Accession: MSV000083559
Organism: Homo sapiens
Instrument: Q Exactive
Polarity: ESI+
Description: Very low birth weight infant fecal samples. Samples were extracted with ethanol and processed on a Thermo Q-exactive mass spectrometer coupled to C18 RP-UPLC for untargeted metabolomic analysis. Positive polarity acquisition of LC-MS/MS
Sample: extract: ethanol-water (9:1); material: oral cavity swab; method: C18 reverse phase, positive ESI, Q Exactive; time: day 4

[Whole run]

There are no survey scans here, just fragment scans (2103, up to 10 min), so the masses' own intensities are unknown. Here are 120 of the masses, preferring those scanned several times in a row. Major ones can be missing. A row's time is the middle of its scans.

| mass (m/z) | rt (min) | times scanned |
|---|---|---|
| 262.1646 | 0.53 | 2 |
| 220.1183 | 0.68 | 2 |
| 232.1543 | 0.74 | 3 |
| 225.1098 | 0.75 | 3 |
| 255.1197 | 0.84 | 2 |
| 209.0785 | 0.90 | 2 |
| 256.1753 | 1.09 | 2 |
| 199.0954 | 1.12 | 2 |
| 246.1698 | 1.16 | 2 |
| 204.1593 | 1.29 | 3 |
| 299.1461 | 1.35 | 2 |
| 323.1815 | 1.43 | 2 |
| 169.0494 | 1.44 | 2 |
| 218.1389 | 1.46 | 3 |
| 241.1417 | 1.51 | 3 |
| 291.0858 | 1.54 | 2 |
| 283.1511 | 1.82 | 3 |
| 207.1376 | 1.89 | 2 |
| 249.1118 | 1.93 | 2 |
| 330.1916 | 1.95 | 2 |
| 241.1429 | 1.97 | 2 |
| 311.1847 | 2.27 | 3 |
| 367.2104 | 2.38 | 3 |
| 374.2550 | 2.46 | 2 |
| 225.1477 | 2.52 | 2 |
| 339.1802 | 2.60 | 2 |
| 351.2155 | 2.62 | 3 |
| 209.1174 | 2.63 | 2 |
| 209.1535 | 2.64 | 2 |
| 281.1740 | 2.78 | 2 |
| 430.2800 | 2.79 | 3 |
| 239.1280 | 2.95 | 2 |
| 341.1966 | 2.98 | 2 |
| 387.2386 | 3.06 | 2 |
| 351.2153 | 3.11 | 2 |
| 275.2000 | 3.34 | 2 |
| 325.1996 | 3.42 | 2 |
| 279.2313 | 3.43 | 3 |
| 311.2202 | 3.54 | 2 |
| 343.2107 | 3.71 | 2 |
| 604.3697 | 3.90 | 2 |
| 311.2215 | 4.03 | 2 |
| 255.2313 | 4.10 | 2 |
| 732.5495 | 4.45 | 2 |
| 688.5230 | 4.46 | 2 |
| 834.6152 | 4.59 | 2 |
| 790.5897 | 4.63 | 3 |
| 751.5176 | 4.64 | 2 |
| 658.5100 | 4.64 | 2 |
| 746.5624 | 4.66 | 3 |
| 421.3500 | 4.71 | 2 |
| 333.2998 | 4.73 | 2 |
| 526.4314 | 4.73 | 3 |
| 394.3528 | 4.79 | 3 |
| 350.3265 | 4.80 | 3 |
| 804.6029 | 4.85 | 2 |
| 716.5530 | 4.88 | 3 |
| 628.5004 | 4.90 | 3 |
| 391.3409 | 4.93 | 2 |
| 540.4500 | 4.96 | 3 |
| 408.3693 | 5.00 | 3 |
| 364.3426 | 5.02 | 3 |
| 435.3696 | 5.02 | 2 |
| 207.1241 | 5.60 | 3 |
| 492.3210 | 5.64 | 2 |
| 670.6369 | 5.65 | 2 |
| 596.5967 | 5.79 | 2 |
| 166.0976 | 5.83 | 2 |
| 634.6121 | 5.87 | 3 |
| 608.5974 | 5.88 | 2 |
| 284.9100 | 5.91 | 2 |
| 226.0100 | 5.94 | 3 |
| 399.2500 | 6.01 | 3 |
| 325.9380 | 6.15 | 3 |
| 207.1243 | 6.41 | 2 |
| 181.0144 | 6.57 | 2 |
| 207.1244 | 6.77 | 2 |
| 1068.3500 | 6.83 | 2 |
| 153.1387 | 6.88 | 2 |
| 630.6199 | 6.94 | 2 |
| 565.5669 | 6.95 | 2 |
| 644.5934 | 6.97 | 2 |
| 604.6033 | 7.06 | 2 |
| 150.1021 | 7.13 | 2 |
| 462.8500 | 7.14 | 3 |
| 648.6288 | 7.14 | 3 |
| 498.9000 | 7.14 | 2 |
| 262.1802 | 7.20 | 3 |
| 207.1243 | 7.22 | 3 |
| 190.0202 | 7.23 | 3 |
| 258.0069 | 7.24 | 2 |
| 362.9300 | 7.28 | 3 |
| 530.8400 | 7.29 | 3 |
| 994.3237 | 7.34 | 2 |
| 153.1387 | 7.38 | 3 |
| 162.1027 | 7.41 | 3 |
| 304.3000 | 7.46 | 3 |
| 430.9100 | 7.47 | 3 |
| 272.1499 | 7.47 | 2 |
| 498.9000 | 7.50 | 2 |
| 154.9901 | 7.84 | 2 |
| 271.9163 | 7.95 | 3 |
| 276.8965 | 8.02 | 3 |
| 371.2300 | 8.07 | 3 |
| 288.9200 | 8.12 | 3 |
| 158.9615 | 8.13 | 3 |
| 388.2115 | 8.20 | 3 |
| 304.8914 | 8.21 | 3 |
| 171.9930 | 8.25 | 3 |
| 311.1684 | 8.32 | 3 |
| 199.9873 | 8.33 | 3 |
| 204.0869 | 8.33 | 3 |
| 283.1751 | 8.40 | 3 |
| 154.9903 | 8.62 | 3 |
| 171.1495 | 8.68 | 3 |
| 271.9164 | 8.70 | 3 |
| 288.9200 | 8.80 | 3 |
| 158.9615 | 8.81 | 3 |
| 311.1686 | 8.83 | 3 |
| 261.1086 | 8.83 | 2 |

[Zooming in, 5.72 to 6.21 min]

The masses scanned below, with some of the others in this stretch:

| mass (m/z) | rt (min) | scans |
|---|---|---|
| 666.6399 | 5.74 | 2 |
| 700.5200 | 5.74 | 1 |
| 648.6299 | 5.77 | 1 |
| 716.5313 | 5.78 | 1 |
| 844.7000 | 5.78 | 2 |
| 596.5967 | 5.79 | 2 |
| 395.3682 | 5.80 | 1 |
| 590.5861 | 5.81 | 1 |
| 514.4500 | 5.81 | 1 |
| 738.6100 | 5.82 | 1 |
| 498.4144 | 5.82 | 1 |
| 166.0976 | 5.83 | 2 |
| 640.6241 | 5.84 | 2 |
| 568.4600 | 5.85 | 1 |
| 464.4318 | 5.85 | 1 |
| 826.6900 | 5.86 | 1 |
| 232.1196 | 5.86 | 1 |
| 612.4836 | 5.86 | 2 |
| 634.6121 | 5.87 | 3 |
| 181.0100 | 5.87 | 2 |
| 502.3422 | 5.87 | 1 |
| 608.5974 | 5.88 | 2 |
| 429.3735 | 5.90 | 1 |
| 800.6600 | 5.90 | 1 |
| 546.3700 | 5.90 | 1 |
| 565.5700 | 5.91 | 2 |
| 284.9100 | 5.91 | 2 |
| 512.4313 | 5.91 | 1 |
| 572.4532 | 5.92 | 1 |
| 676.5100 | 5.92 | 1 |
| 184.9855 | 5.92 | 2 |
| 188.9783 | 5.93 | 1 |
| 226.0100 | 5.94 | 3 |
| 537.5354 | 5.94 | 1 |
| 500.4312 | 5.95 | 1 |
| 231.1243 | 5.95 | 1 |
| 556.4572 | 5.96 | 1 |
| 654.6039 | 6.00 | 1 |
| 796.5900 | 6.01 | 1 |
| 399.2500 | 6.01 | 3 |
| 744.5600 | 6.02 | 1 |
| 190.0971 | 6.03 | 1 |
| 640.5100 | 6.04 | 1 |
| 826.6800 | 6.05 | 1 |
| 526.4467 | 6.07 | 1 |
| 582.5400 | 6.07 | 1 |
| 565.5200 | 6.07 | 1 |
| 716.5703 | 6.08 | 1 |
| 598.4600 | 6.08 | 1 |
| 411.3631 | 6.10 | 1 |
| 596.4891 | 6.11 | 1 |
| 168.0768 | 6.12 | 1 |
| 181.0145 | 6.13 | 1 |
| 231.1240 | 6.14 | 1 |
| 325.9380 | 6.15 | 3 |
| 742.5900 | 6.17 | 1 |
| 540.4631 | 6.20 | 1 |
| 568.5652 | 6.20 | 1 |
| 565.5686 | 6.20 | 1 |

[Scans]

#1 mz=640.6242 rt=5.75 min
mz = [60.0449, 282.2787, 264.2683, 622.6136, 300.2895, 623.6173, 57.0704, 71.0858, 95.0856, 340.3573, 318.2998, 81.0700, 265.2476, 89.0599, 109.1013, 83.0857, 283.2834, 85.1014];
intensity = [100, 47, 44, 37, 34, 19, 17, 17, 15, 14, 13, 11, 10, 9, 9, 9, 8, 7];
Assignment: Tentatively the lipid Cer 40:0;O3 (C40H81NO4, [M+H]+).
Annotated peaks:
- m/z 57.0704 C4H9+
- m/z 60.0449 C2H6NO+
- m/z 71.0858 C5H11+
- m/z 81.0700 C6H9+
- m/z 83.0857 C6H11+
- m/z 85.1014 C6H13+
- m/z 95.0856 C7H11+
- m/z 109.1013 C8H13+
- m/z 264.2683 C18H34N+
- m/z 282.2787 C18H36NO+
- m/z 300.2895 C18H38NO2+
- m/z 318.2998 C18H40NO3+
- m/z 340.3573 C22H46NO+
- m/z 622.6136 C40H80NO3+ (H2O lost)

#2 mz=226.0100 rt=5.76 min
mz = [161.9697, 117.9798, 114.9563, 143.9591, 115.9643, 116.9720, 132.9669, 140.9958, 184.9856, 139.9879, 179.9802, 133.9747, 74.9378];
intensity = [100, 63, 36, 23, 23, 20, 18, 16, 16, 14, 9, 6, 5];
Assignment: Reads as inorganic or metal-containing ion.

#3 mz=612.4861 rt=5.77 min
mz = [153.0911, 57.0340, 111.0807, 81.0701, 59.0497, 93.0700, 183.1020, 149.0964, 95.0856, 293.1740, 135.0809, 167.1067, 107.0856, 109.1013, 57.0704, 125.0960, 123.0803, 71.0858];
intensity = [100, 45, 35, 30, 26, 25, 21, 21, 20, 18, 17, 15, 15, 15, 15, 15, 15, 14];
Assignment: C35H66NO7+; most likely C35H62O7 as [M+NH4]+. No structure assigned. A better scan would help confirm this.
Annotated peaks:
- m/z 57.0340 C3H5O+
- m/z 57.0704 C4H9+
- m/z 59.0497 C3H7O+
- m/z 71.0858 C5H11+
- m/z 81.0701 C6H9+
- m/z 93.0700 C7H9+
- m/z 95.0856 C7H11+
- m/z 107.0856 C8H11+
- m/z 109.1013 C8H13+
- m/z 111.0807 C7H11O+
- m/z 123.0803 C8H11O+
- m/z 125.0960 C8H13O+
- m/z 135.0809 C9H11O+
- m/z 149.0964 C10H13O+
- m/z 153.0911 C9H13O2+
- m/z 167.1067 C10H15O2+
- m/z 183.1020 C10H15O3+
- m/z 293.1740 C17H25O4+

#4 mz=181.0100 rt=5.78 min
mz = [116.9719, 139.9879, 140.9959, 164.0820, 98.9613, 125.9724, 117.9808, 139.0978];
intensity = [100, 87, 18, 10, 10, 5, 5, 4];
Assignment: Reads as inorganic or metal-containing ion. A better scan would help confirm this.

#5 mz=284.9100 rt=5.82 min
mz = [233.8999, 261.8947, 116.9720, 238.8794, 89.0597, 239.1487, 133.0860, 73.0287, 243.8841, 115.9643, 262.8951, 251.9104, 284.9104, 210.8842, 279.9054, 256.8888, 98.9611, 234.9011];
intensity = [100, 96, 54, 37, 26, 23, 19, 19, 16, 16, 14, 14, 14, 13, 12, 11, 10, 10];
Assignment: Reads as inorganic or metal-containing ion.

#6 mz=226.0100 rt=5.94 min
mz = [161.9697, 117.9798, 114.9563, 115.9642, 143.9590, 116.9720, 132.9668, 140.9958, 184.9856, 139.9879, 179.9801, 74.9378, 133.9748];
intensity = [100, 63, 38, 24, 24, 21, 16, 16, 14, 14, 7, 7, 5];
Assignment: Reads as inorganic or metal-containing ion.

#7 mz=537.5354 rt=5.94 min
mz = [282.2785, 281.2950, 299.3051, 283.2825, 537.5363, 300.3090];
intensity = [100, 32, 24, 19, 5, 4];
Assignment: [M+H]+ of C34H68N2O2; a weak lead is N-[2-(hexadecanoylamino)ethyl]hexadecanamide, CCCCCCCCCCCCCCCC(=O)NCCNC(=O)CCCCCCCCCCCCCCC or something close to it. Class: Fatty Acyls.
Annotated peaks:
- m/z 281.2950 C18H37N2+
- m/z 282.2785 C18H36NO+
- m/z 299.3051 C18H39N2O+
- m/z 537.5363 precursor

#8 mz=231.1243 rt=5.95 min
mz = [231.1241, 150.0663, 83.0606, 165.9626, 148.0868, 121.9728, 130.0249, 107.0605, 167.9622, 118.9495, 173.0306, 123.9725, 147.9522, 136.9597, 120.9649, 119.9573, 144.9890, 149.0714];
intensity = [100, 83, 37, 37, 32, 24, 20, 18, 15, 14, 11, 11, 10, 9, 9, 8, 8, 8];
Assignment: C12H15N4O+; most likely C12H14N4O as [M+H]+. No structure assigned. A better scan would help confirm this.
Annotated peaks:
- m/z 83.0606 C4H7N2+
- m/z 107.0605 C6H7N2+
- m/z 148.0868 C8H10N3+ (C4H5NO lost)
- m/z 149.0714 C8H9N2O+ (C4H6N2 lost)
- m/z 150.0663 C7H8N3O+ (C5H7N lost)
- m/z 231.1241 precursor

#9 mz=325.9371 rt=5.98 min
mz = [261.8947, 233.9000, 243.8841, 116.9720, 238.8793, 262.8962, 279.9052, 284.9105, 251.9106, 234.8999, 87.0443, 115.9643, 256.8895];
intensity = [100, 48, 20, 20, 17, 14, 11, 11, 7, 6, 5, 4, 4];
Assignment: Reads as inorganic or metal-containing ion.

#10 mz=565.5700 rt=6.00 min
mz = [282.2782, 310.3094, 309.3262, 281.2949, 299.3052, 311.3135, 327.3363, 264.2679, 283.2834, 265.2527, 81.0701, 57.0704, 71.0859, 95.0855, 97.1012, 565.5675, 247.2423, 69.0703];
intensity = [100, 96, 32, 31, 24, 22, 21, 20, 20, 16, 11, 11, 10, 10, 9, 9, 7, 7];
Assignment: Likely N-[2-(hexadecanoylamino)ethyl]octadecanamide, CCCCCCCCCCCCCCCCCC(=O)NCCNC(=O)CCCCCCCCCCCCCCC or a close isomer (C36H72N2O2, [M+H]+).
Annotated peaks:
- m/z 57.0704 C4H9+
- m/z 69.0703 C5H9+
- m/z 71.0859 C5H11+
- m/z 81.0701 C6H9+
- m/z 95.0855 C7H11+
- m/z 97.1012 C7H13+
- m/z 247.2423 C18H31+
- m/z 264.2679 C18H34N+
- m/z 265.2527 C18H33O+
- m/z 281.2949 C18H37N2+
- m/z 282.2782 C18H36NO+
- m/z 299.3052 C18H39N2O+
- m/z 309.3262 C20H41N2+
- m/z 310.3094 C20H40NO+
- m/z 327.3363 C20H43N2O+
- m/z 565.5675 precursor

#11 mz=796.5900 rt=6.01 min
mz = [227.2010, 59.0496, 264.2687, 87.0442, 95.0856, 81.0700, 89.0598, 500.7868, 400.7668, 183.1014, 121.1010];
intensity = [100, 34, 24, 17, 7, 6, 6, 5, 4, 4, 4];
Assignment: Small ions: 95.0856 C7H11+, 89.0598 C4H9O2+, 87.0442 C4H7O2+, 81.0700 C6H9+, 59.0496 C3H7O+.

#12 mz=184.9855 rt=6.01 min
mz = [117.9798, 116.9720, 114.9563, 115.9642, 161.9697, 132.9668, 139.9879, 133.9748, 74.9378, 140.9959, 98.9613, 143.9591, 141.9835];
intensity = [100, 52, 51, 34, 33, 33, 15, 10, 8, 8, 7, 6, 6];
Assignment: Reads as inorganic or metal-containing ion.

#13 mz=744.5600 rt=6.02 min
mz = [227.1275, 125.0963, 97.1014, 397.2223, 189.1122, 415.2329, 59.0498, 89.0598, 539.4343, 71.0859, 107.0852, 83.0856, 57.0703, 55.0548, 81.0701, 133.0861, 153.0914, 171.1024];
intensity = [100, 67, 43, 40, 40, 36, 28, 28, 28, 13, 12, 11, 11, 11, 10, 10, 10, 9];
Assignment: Ion formula probably C41H78NO10+.
Annotated peaks:
- m/z 55.0548 C4H7+
- m/z 57.0703 C4H9+
- m/z 59.0498 C3H7O+
- m/z 71.0859 C5H11+
- m/z 81.0701 C6H9+
- m/z 83.0856 C6H11+
- m/z 97.1014 C7H13+
- m/z 107.0852 C8H11+
- m/z 125.0963 C8H13O+
- m/z 153.0914 C9H13O2+
- m/z 171.1024 C9H15O3+
- m/z 189.1122 C9H17O4+
- m/z 227.1275 C12H19O4+
- m/z 397.2223 C21H33O7+
- m/z 415.2329 C21H35O8+
- m/z 539.4343 C32H59O6+

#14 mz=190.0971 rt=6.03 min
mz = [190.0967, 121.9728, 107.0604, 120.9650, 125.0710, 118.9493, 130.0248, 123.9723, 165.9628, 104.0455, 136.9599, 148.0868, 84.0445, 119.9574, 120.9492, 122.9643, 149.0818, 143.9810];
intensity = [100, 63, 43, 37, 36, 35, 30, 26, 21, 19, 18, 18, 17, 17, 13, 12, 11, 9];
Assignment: C10H12N3O+; most likely C10H11N3O as [M+H]+. No structure assigned. Much of the strong signal is not assigned to this ion.

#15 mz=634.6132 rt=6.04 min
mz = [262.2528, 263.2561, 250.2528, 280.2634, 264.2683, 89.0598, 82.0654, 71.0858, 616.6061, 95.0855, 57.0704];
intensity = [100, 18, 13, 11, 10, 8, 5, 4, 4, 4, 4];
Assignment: Tentatively the lipid Cer 41:2;O2 (C41H79NO3, [M+H]+).
Annotated peaks:
- m/z 57.0704 C4H9+
- m/z 71.0858 C5H11+
- m/z 82.0654 C5H8N+
- m/z 95.0855 C7H11+
- m/z 250.2528 C17H32N+
- m/z 262.2528 C18H32N+
- m/z 264.2683 C18H34N+
- m/z 280.2634 C18H34NO+
- m/z 616.6061 C41H78NO2+ (H2O lost)

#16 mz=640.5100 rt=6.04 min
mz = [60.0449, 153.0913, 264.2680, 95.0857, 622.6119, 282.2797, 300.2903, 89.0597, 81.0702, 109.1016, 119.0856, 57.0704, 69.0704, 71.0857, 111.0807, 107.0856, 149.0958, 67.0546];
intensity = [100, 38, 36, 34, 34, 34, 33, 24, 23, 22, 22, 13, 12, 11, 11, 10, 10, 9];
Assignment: Ion formula probably C37H70NO7+. A better scan would help confirm this.
Annotated peaks:
- m/z 57.0704 C4H9+
- m/z 67.0546 C5H7+
- m/z 69.0704 C5H9+
- m/z 71.0857 C5H11+
- m/z 81.0702 C6H9+
- m/z 95.0857 C7H11+
- m/z 107.0856 C8H11+
- m/z 109.1016 C8H13+
- m/z 111.0807 C7H11O+
- m/z 119.0856 C9H11+
- m/z 149.0958 C10H13O+
- m/z 153.0913 C9H13O2+
- m/z 264.2680 C18H34N+
- m/z 282.2797 C18H36NO+
- m/z 300.2903 C18H38NO2+

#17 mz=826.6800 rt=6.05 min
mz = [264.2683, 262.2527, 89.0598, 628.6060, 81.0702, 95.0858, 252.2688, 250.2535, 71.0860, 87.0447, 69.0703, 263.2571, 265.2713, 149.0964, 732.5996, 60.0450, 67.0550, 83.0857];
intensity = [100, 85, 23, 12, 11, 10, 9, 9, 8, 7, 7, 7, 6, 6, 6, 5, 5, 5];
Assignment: C48H92NO9+; most likely C48H91NO9 as [M+H]+. No structure assigned. Class: Sphingolipids.
Annotated peaks:
- m/z 60.0450 C2H6NO+
- m/z 67.0550 C5H7+
- m/z 69.0703 C5H9+
- m/z 71.0860 C5H11+
- m/z 81.0702 C6H9+
- m/z 83.0857 C6H11+
- m/z 87.0447 C4H7O2+
- m/z 95.0858 C7H11+
- m/z 149.0964 C10H13O+
- m/z 250.2535 C17H32N+
- m/z 252.2688 C17H34N+
- m/z 262.2527 C18H32N+
- m/z 264.2683 C18H34N+
- m/z 628.6060 C42H78NO2+
- m/z 732.5996 C41H82NO9+ (C7H10 lost)

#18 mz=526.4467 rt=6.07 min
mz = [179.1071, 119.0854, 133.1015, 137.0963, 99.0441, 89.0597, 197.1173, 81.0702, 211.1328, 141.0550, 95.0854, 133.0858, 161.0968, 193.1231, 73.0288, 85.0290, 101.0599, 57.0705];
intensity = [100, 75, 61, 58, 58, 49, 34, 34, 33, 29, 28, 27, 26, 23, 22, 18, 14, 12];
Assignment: Small ions: 141.0550 C7H9O3+, 133.1015 C10H13+, 119.0854 C9H11+, 95.0854 C7H11+, 89.0597 C4H9O2+, 85.0290 C4H5O2+, 81.0702 C6H9+, 73.0288 C3H5O2+, 57.0705 C4H9+. Often a marker: 89.0597 (polyethylene glycol unit); isomers are possible.

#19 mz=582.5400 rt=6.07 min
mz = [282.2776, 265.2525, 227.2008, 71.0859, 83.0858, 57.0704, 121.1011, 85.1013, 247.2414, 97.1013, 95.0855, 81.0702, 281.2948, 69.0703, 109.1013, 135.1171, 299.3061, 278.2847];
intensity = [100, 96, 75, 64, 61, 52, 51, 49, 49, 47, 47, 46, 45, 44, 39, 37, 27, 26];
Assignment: Small ions: 135.1171 C10H15+, 121.1011 C9H13+, 109.1013 C8H13+, 97.1013 C7H13+, 95.0855 C7H11+, 85.1013 C6H13+, 83.0858 C6H11+, 81.0702 C6H9+, 71.0859 C5H11+, 69.0703 C5H9+, 57.0704 C4H9+.

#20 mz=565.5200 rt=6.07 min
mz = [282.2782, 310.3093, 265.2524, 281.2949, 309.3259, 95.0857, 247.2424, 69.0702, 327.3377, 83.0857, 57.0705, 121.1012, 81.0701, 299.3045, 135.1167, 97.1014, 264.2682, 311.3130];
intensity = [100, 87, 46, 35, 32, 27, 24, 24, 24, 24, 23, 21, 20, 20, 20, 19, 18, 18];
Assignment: Ion formula probably C36H69O4+. A better scan would help confirm this.

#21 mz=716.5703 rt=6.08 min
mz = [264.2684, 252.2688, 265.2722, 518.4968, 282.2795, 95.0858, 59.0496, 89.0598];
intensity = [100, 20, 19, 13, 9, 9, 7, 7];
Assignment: Likely the lipid HexCer 34:1;O3 (C40H77NO9, [M+H]+).
Annotated peaks:
- m/z 59.0496 C3H7O+
- m/z 95.0858 C7H11+
- m/z 252.2688 C17H34N+
- m/z 264.2684 C18H34N+
- m/z 282.2795 C18H36NO+
- m/z 518.4968 C34H64NO2+

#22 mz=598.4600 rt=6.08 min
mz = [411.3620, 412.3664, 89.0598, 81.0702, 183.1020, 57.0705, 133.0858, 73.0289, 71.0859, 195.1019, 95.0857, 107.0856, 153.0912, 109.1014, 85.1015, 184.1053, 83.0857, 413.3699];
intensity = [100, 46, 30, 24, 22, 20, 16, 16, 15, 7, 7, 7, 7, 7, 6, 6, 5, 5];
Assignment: Small ions: 109.1014 C8H13+, 107.0856 C8H11+, 95.0857 C7H11+, 89.0598 C4H9O2+, 85.1015 C6H13+, 83.0857 C6H11+, 81.0702 C6H9+, 73.0289 C3H5O2+, 71.0859 C5H11+, 57.0705 C4H9+. Often a marker: 89.0598 (polyethylene glycol unit); isomers are possible.

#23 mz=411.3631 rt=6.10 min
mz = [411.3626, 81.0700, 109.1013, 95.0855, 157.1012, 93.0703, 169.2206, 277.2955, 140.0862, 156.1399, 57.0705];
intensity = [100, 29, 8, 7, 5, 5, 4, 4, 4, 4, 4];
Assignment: [M+H]+ of C29H46O; best candidate, uncertain: Stigmasta-3,5-dien-7-one, CCC(CCC(C)C1CCC2C3C(=O)C=C4C=CCCC4(C)C3CCC12C)C(C)C. Class: Steroids and steroid derivatives.
Annotated peaks:
- m/z 57.0705 C4H9+
- m/z 81.0700 C6H9+
- m/z 93.0703 C7H9+
- m/z 95.0855 C7H11+
- m/z 109.1013 C8H13+
- m/z 157.1012 C12H13+
- m/z 411.3626 precursor
Ranked candidates for C29H46O [M+H]+:
- 0.50 Stigmasta-3,5-dien-7-one, CCC(CCC(C)C1CCC2C3C(=O)C=C4C=CCCC4(C)C3CCC12C)C(C)C
- 0.06 Stigmasta-4,6-dien-3-one, CCC(CCC(C)C1CCC2C3C=CC4=CC(=O)CCC4(C)C3CCC12C)C(C)C
- 0.05 CCC(CCC(C)C1CCC2C3CC(=O)C4=CC=CCC4(C)C3CCC12C)C(C)C
- 0.39 none of these

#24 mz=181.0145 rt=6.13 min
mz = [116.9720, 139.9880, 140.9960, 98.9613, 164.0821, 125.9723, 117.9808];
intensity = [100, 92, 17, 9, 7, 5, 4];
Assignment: Reads as inorganic or metal-containing ion.

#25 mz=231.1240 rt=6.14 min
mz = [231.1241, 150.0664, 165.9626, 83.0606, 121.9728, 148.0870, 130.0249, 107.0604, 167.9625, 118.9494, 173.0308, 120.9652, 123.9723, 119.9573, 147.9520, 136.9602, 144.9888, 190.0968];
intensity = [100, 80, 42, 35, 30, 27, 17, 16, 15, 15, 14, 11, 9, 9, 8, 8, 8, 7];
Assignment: The ion is C12H15N4O+. A better scan would help confirm this.

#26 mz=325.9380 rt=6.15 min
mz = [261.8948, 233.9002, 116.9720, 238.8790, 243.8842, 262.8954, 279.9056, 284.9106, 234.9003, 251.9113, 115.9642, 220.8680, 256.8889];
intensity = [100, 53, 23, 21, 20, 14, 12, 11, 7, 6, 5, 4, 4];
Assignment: Reads as inorganic or metal-containing ion.

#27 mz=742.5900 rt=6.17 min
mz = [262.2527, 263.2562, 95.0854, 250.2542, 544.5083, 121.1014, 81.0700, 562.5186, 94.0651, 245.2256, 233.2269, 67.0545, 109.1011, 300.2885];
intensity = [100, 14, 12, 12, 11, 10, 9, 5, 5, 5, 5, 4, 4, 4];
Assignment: Small ions: 121.1014 C9H13+, 95.0854 C7H11+, 94.0651 C6H8N+, 81.0700 C6H9+.

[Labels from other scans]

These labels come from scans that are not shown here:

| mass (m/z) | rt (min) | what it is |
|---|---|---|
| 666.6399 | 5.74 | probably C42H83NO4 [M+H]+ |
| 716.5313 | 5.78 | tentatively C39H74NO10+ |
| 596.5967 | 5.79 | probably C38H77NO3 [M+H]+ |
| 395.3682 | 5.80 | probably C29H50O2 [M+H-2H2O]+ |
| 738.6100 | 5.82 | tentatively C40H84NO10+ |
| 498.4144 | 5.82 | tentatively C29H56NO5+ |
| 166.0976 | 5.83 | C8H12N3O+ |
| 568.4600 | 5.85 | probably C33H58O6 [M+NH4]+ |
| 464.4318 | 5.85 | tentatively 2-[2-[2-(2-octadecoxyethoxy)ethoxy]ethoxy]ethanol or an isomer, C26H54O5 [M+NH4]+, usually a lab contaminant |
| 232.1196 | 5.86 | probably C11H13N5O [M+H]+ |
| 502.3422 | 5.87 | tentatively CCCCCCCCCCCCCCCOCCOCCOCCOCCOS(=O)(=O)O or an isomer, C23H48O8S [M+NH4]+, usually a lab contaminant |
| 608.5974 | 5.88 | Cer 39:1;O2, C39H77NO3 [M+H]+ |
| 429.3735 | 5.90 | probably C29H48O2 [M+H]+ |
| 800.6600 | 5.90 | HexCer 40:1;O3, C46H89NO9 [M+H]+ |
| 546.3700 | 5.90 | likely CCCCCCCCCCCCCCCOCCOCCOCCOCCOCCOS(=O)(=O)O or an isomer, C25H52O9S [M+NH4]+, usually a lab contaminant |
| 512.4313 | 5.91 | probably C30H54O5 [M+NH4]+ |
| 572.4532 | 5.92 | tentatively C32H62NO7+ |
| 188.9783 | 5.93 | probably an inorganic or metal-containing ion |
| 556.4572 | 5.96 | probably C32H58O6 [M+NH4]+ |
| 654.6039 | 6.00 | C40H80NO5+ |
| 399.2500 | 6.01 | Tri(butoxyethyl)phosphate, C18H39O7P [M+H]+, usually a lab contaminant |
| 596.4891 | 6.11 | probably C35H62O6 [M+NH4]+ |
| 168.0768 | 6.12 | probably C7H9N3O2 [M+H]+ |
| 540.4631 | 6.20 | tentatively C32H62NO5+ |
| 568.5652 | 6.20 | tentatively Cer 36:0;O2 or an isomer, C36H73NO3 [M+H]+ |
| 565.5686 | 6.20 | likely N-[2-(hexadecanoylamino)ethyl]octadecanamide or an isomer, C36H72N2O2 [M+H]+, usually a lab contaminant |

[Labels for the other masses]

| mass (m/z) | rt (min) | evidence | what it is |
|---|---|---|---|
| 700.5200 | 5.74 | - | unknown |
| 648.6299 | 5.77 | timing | probably [M+H-H2O]+ of the molecule that gives 666.6399 (C42H83NO4) |
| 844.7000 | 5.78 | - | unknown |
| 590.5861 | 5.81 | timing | probably [M+H-H2O]+ of the molecule that gives 608.5974 (Cer 39:1;O2) |
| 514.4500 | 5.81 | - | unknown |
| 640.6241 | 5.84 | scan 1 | tentatively Cer 40:0;O3, C40H81NO4 [M+H]+ |
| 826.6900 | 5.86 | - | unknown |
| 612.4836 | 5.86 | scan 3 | probably C35H62O7 [M+NH4]+ |
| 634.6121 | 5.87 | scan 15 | tentatively Cer 41:2;O2, C41H79NO3 [M+H]+ |
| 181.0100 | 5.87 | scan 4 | probably an inorganic or metal-containing ion |
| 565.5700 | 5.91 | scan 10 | likely N-[2-(hexadecanoylamino)ethyl]octadecanamide or an isomer, C36H72N2O2 [M+H]+, usually a lab contaminant |
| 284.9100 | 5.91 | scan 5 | probably an inorganic or metal-containing ion |
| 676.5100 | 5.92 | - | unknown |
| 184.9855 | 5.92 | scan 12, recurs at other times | probably an inorganic or metal-containing ion (perhaps background, or a peak's tail) |
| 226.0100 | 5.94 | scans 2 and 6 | probably an inorganic or metal-containing ion |
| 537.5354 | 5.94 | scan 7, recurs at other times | tentatively N-[2-(hexadecanoylamino)ethyl]hexadecanamide or an isomer, C34H68N2O2 [M+H]+, usually a lab contaminant (perhaps background, or a peak's tail) |
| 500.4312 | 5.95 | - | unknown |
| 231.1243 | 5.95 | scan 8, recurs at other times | probably C12H14N4O [M+H]+ (perhaps background, or a peak's tail) |
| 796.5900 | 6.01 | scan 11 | unknown |
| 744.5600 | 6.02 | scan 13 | tentatively C41H78NO10+ |
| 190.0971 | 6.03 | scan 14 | probably C10H11N3O [M+H]+ (the spectrum may be mixed) |
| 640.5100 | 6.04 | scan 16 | tentatively C37H70NO7+ |
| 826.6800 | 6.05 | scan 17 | probably C48H91NO9 [M+H]+ |
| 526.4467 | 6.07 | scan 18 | unknown |
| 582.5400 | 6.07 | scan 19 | unknown |
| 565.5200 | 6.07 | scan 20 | tentatively C36H69O4+ |
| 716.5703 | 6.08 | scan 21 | likely HexCer 34:1;O3, C40H77NO9 [M+H]+ |
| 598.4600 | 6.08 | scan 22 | unknown |
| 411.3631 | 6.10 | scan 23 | tentatively Stigmasta-3,5-dien-7-one, C29H46O [M+H]+ |
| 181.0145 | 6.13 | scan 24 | probably an inorganic or metal-containing ion |
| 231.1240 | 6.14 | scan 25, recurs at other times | probably C12H15N4O+ (perhaps background, or a peak's tail) |
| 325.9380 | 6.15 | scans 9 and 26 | probably an inorganic or metal-containing ion |
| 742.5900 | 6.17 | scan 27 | unknown |

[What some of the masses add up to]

- At 5.74 min, 2 masses probably come from one molecule, C42H83NO4: 666.6399 [M+H]+ and 648.6299 [M+H-H2O]+.
- At 5.88 min, 2 masses probably come from one molecule, Cer 39:1;O2 (C39H77NO3): 608.5974 [M+H]+ and 590.5861 [M+H-H2O]+.